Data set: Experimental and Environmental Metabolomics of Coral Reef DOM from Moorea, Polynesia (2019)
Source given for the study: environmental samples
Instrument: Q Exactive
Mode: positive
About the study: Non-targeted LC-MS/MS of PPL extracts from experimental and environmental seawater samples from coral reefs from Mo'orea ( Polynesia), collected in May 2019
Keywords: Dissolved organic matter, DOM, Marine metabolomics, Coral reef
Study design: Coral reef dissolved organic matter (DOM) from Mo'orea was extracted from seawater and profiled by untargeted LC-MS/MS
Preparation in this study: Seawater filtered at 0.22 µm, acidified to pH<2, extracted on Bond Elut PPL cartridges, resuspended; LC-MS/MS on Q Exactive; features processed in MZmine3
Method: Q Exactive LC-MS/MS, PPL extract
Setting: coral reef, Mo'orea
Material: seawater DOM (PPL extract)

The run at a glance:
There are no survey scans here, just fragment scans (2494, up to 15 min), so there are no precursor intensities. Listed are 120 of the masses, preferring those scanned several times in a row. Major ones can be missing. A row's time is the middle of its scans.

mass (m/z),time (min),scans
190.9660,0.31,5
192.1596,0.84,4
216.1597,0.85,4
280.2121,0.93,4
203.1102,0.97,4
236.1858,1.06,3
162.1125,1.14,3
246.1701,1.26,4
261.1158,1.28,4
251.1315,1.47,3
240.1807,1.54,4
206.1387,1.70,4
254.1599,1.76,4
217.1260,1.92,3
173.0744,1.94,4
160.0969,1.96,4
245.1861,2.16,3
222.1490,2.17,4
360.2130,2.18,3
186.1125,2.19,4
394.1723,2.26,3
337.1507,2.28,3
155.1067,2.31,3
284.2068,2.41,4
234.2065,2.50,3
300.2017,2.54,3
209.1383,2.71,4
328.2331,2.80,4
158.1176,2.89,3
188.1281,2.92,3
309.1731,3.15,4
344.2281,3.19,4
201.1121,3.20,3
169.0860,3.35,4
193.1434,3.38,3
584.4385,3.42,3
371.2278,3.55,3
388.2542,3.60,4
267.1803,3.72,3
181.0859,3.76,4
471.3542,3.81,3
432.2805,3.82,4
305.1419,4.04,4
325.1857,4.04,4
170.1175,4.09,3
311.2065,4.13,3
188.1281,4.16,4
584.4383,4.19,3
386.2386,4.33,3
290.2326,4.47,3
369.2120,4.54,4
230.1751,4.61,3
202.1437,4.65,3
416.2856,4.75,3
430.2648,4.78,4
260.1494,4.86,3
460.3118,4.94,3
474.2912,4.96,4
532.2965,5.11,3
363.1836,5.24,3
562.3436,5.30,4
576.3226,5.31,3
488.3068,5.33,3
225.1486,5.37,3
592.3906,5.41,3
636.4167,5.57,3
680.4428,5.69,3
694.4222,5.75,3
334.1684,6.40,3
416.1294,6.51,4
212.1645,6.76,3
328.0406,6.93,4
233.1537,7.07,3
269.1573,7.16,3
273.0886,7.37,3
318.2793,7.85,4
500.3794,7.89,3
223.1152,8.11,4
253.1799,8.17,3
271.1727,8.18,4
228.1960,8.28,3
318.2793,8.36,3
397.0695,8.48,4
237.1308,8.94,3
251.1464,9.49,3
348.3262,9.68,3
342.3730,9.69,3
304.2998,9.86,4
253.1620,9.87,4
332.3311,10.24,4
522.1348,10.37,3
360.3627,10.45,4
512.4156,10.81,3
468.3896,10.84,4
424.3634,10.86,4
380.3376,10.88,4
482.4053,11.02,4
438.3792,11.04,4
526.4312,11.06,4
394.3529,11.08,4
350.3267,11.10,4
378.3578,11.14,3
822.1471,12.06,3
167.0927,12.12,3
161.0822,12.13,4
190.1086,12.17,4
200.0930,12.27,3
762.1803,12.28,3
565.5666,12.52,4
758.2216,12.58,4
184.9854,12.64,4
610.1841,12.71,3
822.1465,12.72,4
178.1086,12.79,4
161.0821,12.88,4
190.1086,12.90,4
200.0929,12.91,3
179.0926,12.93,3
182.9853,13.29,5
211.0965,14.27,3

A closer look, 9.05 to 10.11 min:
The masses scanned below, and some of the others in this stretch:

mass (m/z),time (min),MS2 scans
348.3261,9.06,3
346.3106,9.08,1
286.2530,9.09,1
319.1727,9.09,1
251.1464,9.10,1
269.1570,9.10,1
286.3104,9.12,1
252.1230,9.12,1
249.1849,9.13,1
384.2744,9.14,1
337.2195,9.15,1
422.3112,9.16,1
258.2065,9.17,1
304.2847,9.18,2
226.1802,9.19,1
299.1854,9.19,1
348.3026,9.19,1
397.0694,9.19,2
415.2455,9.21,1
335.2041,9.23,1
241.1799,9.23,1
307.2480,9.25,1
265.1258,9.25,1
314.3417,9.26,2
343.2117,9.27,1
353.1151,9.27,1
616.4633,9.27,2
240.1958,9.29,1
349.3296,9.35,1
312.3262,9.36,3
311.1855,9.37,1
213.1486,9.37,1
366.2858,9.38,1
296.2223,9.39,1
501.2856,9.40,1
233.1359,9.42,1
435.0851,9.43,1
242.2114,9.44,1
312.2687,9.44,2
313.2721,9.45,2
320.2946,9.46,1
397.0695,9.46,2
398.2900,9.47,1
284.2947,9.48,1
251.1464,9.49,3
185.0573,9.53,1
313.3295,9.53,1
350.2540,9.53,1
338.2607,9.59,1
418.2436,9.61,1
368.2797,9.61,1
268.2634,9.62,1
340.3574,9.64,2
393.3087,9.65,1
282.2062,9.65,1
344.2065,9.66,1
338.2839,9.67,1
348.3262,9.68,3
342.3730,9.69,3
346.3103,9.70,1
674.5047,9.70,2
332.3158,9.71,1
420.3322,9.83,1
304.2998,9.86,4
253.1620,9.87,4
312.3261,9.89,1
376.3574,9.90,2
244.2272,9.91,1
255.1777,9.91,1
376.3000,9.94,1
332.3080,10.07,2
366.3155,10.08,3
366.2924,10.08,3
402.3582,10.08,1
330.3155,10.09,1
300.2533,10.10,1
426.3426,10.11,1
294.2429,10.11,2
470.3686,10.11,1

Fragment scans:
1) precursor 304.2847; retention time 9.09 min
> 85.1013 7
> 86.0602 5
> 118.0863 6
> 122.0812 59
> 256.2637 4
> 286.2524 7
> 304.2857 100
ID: Likely formula C17H37NO3 ([M+H]+, ion C17H38NO3+). Likely class: Organonitrogen compounds.
Ranked candidates for C17H37NO3 [M+H]+:
0.46 N,N-bis(2-hydroxyethyl)tridecan-1-amine oxide, CCCCCCCCCCCCC[N+]([O-])(CCO)CCO
0.54 something else
Fragment ions:
m/z 85.1013 C6H13+
m/z 86.0602 C4H8NO+
m/z 118.0863 C5H12NO2+
m/z 122.0812 C4H12NO3+
m/z 256.2637 C16H34NO+ loss of CH4O2
m/z 304.2857 C17H38NO3+ (precursor)

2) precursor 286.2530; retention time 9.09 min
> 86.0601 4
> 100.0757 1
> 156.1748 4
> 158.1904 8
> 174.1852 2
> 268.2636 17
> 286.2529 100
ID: By mass alone: 156.1748 C10H22N+, 86.0601 C4H8NO+.

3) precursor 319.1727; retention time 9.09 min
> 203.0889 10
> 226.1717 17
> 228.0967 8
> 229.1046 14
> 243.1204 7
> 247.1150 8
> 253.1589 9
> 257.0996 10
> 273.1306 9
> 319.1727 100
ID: Losses from the precursor: C2H6O to 273.1306. Formula candidates: C19H27O2S+, score 0.17.

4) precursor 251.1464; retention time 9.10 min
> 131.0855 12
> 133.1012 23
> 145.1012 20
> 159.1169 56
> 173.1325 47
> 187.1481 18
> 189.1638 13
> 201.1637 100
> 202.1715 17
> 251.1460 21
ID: Tentative composition C15H23OS+.
Fragment ions:
m/z 131.0855 C10H11+
m/z 133.1012 C10H13+
m/z 145.1012 C11H13+
m/z 159.1169 C12H15+ loss of C3H8OS
m/z 173.1325 C13H17+ loss of C2H6OS
m/z 187.1481 C14H19+ loss of CH4OS
m/z 189.1638 C14H21+ loss of CH2OS
m/z 201.1637 C15H21+ loss of H2OS
m/z 202.1715 C15H22+•
m/z 251.1460 C15H23OS+ (precursor)

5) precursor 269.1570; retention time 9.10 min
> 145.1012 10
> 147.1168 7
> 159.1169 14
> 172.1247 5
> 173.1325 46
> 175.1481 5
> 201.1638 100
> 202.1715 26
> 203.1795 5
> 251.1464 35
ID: Tentative composition C15H25O2S+.
Fragment ions:
m/z 145.1012 C11H13+
m/z 147.1168 C11H15+
m/z 159.1169 C12H15+
m/z 173.1325 C13H17+
m/z 175.1481 C13H19+ loss of C2H6O2S
m/z 201.1638 C15H21+
m/z 202.1715 C15H22+•
m/z 203.1795 C15H23+ loss of H2O2S
m/z 251.1464 C15H23OS+ loss of H2O

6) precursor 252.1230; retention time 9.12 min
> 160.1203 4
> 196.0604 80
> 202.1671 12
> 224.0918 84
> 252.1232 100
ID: [M+H]+ of C13H17NO4, probably CCOC(=O)c1cc(C(=O)OCC)c(C)nc1C. Likely class: Pyridines and derivatives.
Ranked candidates for C13H17NO4 [M+H]+:
0.73 CCOC(=O)c1cc(C(=O)OCC)c(C)nc1C
0.08 diethyl 2-ethylpyridine-3,5-dicarboxylate, CCOC(=O)c1cnc(CC)c(C(=O)OCC)c1
0.19 something else
Fragment ions:
m/z 196.0604 C9H10NO4+ loss of C4H8
m/z 224.0918 C11H14NO4+ loss of C2H4
m/z 252.1232 C13H18NO4+ (precursor)

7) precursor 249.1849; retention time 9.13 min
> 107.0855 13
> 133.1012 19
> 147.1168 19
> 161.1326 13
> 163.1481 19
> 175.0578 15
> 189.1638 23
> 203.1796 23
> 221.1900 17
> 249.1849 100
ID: The ion is C16H25O2+.
Fragment ions:
m/z 107.0855 C8H11+
m/z 133.1012 C10H13+
m/z 147.1168 C11H15+
m/z 161.1326 C12H17+ loss of C4H8O2
m/z 163.1481 C12H19+ loss of C4H6O2
m/z 189.1638 C14H21+ loss of C2H4O2
m/z 203.1796 C15H23+ loss of CH2O2
m/z 221.1900 C15H25O+ loss of CO
m/z 249.1849 C16H25O2+ (precursor)

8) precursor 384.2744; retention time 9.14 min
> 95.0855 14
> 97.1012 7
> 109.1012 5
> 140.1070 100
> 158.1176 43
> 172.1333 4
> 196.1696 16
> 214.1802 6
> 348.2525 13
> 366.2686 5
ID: Likely formula C21H37NO5 ([M+H]+, ion C21H38NO5+).
Ranked candidates for C21H37NO5 [M+H]+:
0.12 O=C(O)CCCCCCCCCCCC(=O)NCC1CCC(C(=O)O)CC1 (in silico)
0.88 something else
Fragment ions:
m/z 95.0855 C7H11+
m/z 97.1012 C7H13+
m/z 109.1012 C8H13+
m/z 140.1070 C8H14NO+
m/z 158.1176 C8H16NO2+
m/z 172.1333 C9H18NO2+
m/z 196.1696 C12H22NO+
m/z 214.1802 C12H24NO2+
m/z 348.2525 C21H34NO3+ loss of 2 H2O

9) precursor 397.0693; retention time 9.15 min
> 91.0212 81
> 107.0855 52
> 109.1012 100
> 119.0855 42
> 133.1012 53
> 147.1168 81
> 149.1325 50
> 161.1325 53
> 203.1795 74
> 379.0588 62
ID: Losses from the precursor: H2O to 379.0588. Formula candidates: C16H22BrN4OS+, score 0.51. The first would be C16H21BrN4OS as [M+H]+. Assuming C16H22BrN4OS+: assigned ions: 379.0588 C16H20BrN4S+, 161.1325 C12H17+, 149.1325 C11H17+, 147.1168 C11H15+, 133.1012 C10H13+, 119.0855 C9H11+, 109.1012 C8H13+, 107.0855 C8H11+, 91.0212 C3H7OS+.

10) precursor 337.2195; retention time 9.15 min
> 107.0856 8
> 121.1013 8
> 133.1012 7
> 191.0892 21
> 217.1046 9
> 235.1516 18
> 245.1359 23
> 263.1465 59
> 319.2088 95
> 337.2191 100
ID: The ion is best explained as C20H33O2S+.
Fragment ions:
m/z 107.0856 C8H11+
m/z 121.1013 C9H13+
m/z 133.1012 C10H13+
m/z 191.0892 C12H15S+
m/z 235.1516 C15H23S+
m/z 263.1465 C16H23OS+ loss of C4H10O
m/z 319.2088 C20H31OS+ loss of H2O
m/z 337.2191 C20H33O2S+ (precursor)

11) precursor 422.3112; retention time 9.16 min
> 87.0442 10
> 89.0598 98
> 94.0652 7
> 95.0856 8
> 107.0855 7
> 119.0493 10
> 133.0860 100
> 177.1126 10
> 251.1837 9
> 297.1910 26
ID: Tentative composition C21H44NO7+. This ion alone may not settle the call.
Fragment ions:
m/z 87.0442 C4H7O2+
m/z 89.0598 C4H9O2+
m/z 94.0652 C6H8N+
m/z 95.0856 C7H11+
m/z 107.0855 C8H11+
m/z 119.0493 C8H7O+
m/z 133.0860 C6H13O3+
m/z 177.1126 C8H17O4+
m/z 297.1910 C13H29O7+

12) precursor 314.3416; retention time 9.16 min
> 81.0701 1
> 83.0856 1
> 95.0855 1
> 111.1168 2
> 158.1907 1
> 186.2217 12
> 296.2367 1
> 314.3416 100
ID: The ion is C20H44NO+.
Ranked candidates for C20H44NO [M]+:
0.10 decyl-(8-hydroxyoctyl)-dimethylazanium, CCCCCCCCCC[N+](C)(C)CCCCCCCCO
0.90 something else
Fragment ions:
m/z 81.0701 C6H9+
m/z 83.0856 C6H11+
m/z 95.0855 C7H11+
m/z 111.1168 C8H15+
m/z 158.1907 C10H24N+
m/z 186.2217 C12H28N+
m/z 314.3416 C20H44NO+ (precursor)

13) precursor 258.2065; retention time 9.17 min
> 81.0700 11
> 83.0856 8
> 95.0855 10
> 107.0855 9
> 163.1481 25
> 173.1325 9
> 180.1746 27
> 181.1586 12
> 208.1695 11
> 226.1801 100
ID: The ion is C14H28NO3+. Likely class: Fatty Acyls.
Fragment ions:
m/z 81.0700 C6H9+
m/z 83.0856 C6H11+
m/z 95.0855 C7H11+
m/z 107.0855 C8H11+
m/z 163.1481 C12H19+
m/z 173.1325 C13H17+
m/z 180.1746 C12H22N+ loss of C2H6O3
m/z 181.1586 C12H21O+ loss of C2H7NO2
m/z 208.1695 C13H22NO+
m/z 226.1801 C13H24NO2+ loss of CH4O

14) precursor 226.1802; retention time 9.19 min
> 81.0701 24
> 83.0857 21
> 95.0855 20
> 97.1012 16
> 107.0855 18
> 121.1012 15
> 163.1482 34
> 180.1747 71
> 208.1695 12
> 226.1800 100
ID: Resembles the [M+H-H2O]+ spectrum of Brassylic acid (O=C(O)CCCCCCCCCCCC(=O)O, m/z 227.1642); the precursor differs by +HN -O. 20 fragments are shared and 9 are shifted. Ion formula C13H24NO2+. Most simply O replaced by NH (such as acid to amide), position undetermined. Treat the relationship as a lead only.
Fragment ions:
m/z 81.0701 C6H9+
m/z 83.0857 C6H11+
m/z 95.0855 C7H11+
m/z 97.1012 C7H13+
m/z 107.0855 C8H11+
m/z 121.1012 C9H13+
m/z 163.1482 C12H19+ loss of CH5NO2
m/z 180.1747 C12H22N+ loss of CH2O2
m/z 208.1695 C13H22NO+ loss of H2O
m/z 226.1800 C13H24NO2+ (precursor)

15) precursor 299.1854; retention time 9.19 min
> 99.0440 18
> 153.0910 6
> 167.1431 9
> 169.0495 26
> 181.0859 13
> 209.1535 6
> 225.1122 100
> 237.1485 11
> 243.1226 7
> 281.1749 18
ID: The ion is C16H27O5+.
Fragment ions:
m/z 99.0440 C5H7O2+
m/z 153.0910 C9H13O2+
m/z 167.1431 C11H19O+
m/z 169.0495 C8H9O4+
m/z 181.0859 C10H13O3+
m/z 209.1535 C13H21O2+ loss of C3H6O3
m/z 225.1122 C12H17O4+ loss of C4H10O
m/z 237.1485 C14H21O3+ loss of C2H6O2
m/z 243.1226 C12H19O5+ loss of C4H8
m/z 281.1749 C16H25O4+ loss of H2O

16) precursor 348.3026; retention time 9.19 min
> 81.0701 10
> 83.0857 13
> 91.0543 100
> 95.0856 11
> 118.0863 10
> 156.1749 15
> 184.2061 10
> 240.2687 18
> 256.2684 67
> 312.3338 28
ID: By mass alone: 156.1749 C10H22N+, 118.0863 C5H12NO2+, 95.0856 C7H11+, 91.0543 C7H7+, 83.0857 C6H11+, 81.0701 C6H9+.

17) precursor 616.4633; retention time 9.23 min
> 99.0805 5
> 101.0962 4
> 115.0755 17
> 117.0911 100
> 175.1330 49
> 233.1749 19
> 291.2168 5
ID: [M+NH4]+ of C30H62O11: PPG (10), CC(O)COC(C)COC(C)COC(C)COC(C)COC(C)COC(C)COC(C)COC(C)COC(C)CO, or an isomer much like it. Likely class: Organooxygen compounds.
Ranked candidates for C30H62O11 [M+NH4]+:
0.48 PPG (10), CC(O)COC(C)COC(C)COC(C)COC(C)COC(C)COC(C)COC(C)COC(C)COC(C)CO
0.10 CC(O)COC(C)COC(C)COC(C)COC(C)COCC(C)OCC(C)OCC(C)OCC(C)OCC(C)O
0.42 something else
Fragment ions:
m/z 99.0805 C6H11O+
m/z 101.0962 C6H13O+
m/z 115.0755 C6H11O2+
m/z 117.0911 C6H13O2+
m/z 175.1330 C9H19O3+
m/z 233.1749 C12H25O4+
m/z 291.2168 C15H31O5+

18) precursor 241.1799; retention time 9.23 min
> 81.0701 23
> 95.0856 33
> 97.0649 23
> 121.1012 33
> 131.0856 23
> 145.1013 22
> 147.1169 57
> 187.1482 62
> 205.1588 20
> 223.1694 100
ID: A weak lead: FA 14:2;O, C14H24O3, [M+H]+.
Fragment ions:
m/z 81.0701 C6H9+
m/z 95.0856 C7H11+
m/z 97.0649 C6H9O+
m/z 121.1012 C9H13+
m/z 131.0856 C10H11+
m/z 145.1013 C11H13+
m/z 147.1169 C11H15+
m/z 187.1482 C14H19+ loss of 3 H2O
m/z 205.1588 C14H21O+ loss of 2 H2O
m/z 223.1694 C14H23O2+ loss of H2O

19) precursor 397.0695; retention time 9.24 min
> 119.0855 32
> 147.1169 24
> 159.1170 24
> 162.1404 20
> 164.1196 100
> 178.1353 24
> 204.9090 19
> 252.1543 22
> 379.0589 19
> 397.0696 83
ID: Losses from the precursor: H2O to 379.0589. By mass alone: 159.1170 C12H15+, 147.1169 C11H15+, 119.0855 C9H11+. Formula candidates: C16H22BrN4OS+, score 0.32.

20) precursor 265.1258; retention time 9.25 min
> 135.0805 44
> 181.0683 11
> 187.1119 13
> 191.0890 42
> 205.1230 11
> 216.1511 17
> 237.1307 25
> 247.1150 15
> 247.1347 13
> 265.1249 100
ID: Tentative composition C15H21O2S+.
Fragment ions:
m/z 135.0805 C9H11O+
m/z 181.0683 C10H13OS+ loss of C5H8O
m/z 187.1119 C13H15O+ loss of C2H6OS
m/z 191.0890 C12H15S+ loss of C3H6O2
m/z 205.1230 C13H17O2+ loss of C2H4S
m/z 216.1511 C15H20O+•
m/z 237.1307 C14H21OS+ loss of CO
m/z 247.1150 C15H19OS+ loss of H2O
m/z 265.1249 C15H21O2S+ (precursor)

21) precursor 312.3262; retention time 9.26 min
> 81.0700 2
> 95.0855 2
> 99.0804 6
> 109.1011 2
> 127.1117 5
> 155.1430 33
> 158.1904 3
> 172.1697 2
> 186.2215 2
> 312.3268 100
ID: The ion is C20H42NO+.
Fragment ions:
m/z 81.0700 C6H9+
m/z 95.0855 C7H11+
m/z 99.0804 C6H11O+
m/z 109.1011 C8H13+
m/z 127.1117 C8H15O+
m/z 155.1430 C10H19O+
m/z 158.1904 C10H24N+
m/z 172.1697 C10H22NO+
m/z 186.2215 C12H28N+
m/z 312.3268 C20H42NO+ (precursor)

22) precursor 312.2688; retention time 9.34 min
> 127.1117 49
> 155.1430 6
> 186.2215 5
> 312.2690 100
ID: Unassigned.

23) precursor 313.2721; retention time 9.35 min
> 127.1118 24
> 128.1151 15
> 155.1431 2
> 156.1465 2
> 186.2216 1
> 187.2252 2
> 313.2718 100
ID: By mass alone: 155.1431 C10H19O+, 127.1118 C8H15O+.

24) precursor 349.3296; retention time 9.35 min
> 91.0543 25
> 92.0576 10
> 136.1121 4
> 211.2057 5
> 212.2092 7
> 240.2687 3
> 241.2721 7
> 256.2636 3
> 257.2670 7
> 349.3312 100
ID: The ion is C23H42NO+. Likely class: Benzene and substituted derivatives. What was isolated is the M+1 isotope of that ion.

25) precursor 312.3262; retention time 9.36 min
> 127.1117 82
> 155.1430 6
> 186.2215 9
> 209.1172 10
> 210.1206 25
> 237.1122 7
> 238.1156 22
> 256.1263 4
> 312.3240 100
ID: The ion is C20H42NO+. This scan alone may not settle the call.
Fragment ions:
m/z 127.1117 C8H15O+
m/z 155.1430 C10H19O+
m/z 186.2215 C12H28N+
m/z 312.3240 C20H42NO+ (precursor)

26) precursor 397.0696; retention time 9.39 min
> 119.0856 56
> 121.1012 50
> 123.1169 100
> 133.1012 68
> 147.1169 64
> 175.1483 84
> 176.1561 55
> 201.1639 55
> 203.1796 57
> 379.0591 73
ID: Losses from the precursor: H2O to 379.0591. By mass alone: 147.1169 C11H15+, 133.1012 C10H13+, 123.1169 C9H15+, 121.1012 C9H13+, 119.0856 C9H11+. Formula candidates: C16H22BrN4OS+, score 0.25.

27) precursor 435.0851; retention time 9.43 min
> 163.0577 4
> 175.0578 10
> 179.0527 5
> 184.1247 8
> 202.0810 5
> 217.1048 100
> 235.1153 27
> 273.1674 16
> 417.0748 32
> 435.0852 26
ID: Losses from the precursor: H2O to 417.0748. Formula candidates: C19H24BrN4OS+, score 0.43; C19H19N2O8S+, score 0.41.

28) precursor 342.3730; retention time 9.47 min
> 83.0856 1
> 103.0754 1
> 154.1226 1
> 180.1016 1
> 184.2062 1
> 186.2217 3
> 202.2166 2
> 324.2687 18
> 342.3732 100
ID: Tentative composition C22H48NO+. This spectrum alone may not be enough to confirm it.

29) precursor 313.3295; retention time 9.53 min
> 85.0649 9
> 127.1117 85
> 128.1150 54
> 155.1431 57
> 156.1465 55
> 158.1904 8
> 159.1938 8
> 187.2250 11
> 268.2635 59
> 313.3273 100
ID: The ion is C20H42NO+. What was isolated is the M+1 isotope of that ion.

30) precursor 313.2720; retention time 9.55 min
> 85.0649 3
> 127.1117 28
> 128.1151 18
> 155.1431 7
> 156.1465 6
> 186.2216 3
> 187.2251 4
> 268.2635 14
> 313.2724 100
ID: By mass alone: 155.1431 C10H19O+, 127.1117 C8H15O+, 85.0649 C5H9O+.

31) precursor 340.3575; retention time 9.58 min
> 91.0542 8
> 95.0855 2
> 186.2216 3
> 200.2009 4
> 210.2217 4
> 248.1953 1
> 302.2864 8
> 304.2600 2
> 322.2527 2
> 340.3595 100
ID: Likely formula C22H46NO ([M]+, ion C22H46NO+).

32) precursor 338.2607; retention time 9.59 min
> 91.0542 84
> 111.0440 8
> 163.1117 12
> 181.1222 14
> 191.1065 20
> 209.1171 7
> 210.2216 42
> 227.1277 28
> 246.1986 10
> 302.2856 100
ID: The ion is C21H37ClN+.

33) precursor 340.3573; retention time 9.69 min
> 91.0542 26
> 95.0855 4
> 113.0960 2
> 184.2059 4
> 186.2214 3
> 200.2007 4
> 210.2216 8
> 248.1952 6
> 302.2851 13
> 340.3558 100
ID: Likely formula C22H46NO ([M]+, ion C22H46NO+).

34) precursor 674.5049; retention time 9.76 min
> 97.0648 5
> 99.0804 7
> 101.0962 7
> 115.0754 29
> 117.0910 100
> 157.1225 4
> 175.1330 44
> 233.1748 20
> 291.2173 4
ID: [M+NH4]+ of C33H68O12, probably PPG (11), CC(O)COC(C)COC(C)COC(C)COC(C)COC(C)COC(C)COC(C)COC(C)COC(C)COC(C)CO. Likely class: Organooxygen compounds.
Ranked candidates for C33H68O12 [M+NH4]+:
0.71 PPG (11), CC(O)COC(C)COC(C)COC(C)COC(C)COC(C)COC(C)COC(C)COC(C)COC(C)COC(C)CO
0.29 something else
Fragment ions:
m/z 97.0648 C6H9O+
m/z 99.0804 C6H11O+
m/z 101.0962 C6H13O+
m/z 115.0754 C6H11O2+
m/z 117.0910 C6H13O2+
m/z 157.1225 C9H17O2+
m/z 175.1330 C9H19O3+
m/z 233.1748 C12H25O4+
m/z 291.2173 C15H31O5+

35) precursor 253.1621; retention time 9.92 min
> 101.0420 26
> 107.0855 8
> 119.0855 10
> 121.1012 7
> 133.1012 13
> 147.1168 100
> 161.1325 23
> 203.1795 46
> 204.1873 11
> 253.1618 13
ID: Tentative composition C15H25OS+.
Fragment ions:
m/z 101.0420 C5H9S+
m/z 107.0855 C8H11+
m/z 119.0855 C9H11+
m/z 121.1012 C9H13+
m/z 133.1012 C10H13+
m/z 147.1168 C11H15+
m/z 161.1325 C12H17+ loss of C3H8OS
m/z 203.1795 C15H23+ loss of H2OS
m/z 204.1873 C15H24+•
m/z 253.1618 C15H25OS+ (precursor)

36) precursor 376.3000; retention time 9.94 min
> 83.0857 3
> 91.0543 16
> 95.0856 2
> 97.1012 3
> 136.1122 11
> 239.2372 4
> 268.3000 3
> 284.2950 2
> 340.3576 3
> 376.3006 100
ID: By mass alone: 136.1122 C9H14N+, 97.1012 C7H13+, 95.0856 C7H11+, 91.0543 C7H7+, 83.0857 C6H11+. Formula candidates: C27H38N+, score 0.30.

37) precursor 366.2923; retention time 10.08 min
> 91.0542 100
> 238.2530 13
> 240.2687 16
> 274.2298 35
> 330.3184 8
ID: Likely formula C23H41ClN ([M]+, ion C23H41ClN+). Likely class: Benzene and substituted derivatives.
Ranked candidates for C23H41ClN [M]+:
0.11 CCCCCCCCCCCCCC(Cl)[N+](C)(C)Cc1ccccc1 (in silico)
0.04 CCCCCCCCCCCCC(Cl)C[N+](C)(C)Cc1ccccc1 (in silico)
0.85 something else
Fragment ions:
m/z 91.0542 C7H7+
m/z 238.2530 C16H32N+
m/z 240.2687 C16H34N+
m/z 274.2298 C16H33ClN+ loss of C7H8

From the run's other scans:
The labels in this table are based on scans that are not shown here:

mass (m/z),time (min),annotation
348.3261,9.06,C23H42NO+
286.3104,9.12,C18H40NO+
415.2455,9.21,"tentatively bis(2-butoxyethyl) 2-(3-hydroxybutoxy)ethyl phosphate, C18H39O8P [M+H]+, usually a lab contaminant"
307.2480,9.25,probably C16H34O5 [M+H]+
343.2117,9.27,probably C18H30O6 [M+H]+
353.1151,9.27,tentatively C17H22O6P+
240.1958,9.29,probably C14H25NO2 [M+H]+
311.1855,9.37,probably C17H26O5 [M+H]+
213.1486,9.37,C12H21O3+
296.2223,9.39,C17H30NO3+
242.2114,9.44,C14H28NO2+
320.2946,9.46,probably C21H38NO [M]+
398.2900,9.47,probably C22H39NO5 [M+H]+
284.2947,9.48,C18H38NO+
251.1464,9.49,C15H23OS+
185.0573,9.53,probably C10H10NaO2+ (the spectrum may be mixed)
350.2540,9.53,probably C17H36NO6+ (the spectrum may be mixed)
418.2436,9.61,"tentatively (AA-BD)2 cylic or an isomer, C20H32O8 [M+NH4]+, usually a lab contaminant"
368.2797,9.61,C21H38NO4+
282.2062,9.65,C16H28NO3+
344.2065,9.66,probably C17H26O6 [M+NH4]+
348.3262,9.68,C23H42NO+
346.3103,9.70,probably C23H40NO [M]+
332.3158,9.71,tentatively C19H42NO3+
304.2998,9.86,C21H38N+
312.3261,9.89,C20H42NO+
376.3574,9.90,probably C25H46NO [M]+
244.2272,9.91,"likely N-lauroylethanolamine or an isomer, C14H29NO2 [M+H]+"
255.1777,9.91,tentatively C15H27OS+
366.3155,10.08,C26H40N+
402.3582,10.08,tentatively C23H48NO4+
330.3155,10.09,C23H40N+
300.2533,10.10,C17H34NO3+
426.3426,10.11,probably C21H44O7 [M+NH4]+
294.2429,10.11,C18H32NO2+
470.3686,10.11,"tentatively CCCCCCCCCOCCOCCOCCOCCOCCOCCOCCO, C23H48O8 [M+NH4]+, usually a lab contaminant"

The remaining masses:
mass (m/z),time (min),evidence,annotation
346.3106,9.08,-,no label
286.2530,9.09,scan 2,no label
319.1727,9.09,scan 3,no label
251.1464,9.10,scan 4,tentatively C15H23OS+
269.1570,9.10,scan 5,tentatively C15H25O2S+
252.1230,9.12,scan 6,"likely CCOC(=O)c1cc(C(=O)OCC)c(C)nc1C, C13H17NO4 [M+H]+"
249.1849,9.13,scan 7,C16H25O2+
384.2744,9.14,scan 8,probably C21H37NO5 [M+H]+
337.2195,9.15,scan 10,C20H33O2S+
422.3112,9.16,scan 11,tentatively C21H44NO7+
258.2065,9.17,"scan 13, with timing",probably [M+NH4]+ of the molecule that gives 241.1799 (tentatively FA 14:2;O)
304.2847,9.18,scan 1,probably C17H37NO3 [M+H]+
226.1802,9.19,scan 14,C13H24NO2+
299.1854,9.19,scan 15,C16H27O5+
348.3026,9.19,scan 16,no label
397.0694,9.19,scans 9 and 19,no label
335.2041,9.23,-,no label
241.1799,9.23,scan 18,"tentatively FA 14:2;O, C14H24O3 [M+H]+"
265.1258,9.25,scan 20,tentatively C15H21O2S+
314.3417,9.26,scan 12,C20H44NO+
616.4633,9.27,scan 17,"PPG (10) or an isomer, C30H62O11 [M+NH4]+, usually a lab contaminant"
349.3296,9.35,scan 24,perhaps an isotope peak of C23H42NO+
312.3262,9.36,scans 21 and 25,C20H42NO+
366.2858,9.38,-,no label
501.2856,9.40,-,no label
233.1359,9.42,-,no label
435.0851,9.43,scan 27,no label
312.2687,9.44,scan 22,no label
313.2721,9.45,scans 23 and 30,no label
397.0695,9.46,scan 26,no label
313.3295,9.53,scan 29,perhaps an isotope peak of C20H42NO+
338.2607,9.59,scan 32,probably C21H37ClN+
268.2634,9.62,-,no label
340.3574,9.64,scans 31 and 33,probably C22H46NO [M]+
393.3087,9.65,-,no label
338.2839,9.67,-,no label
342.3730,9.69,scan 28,tentatively C22H48NO+
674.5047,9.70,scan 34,"likely PPG (11), C33H68O12 [M+NH4]+, usually a lab contaminant"
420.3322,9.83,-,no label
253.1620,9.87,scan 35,tentatively C15H25OS+
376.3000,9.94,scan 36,no label
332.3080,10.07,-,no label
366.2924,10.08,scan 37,probably C23H41ClN [M]+

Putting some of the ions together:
- At 9.23 min, 2 masses probably come from one molecule, tentatively FA 14:2;O (C14H24O3): 241.1799 [M+H]+ and 258.2065 [M+NH4]+.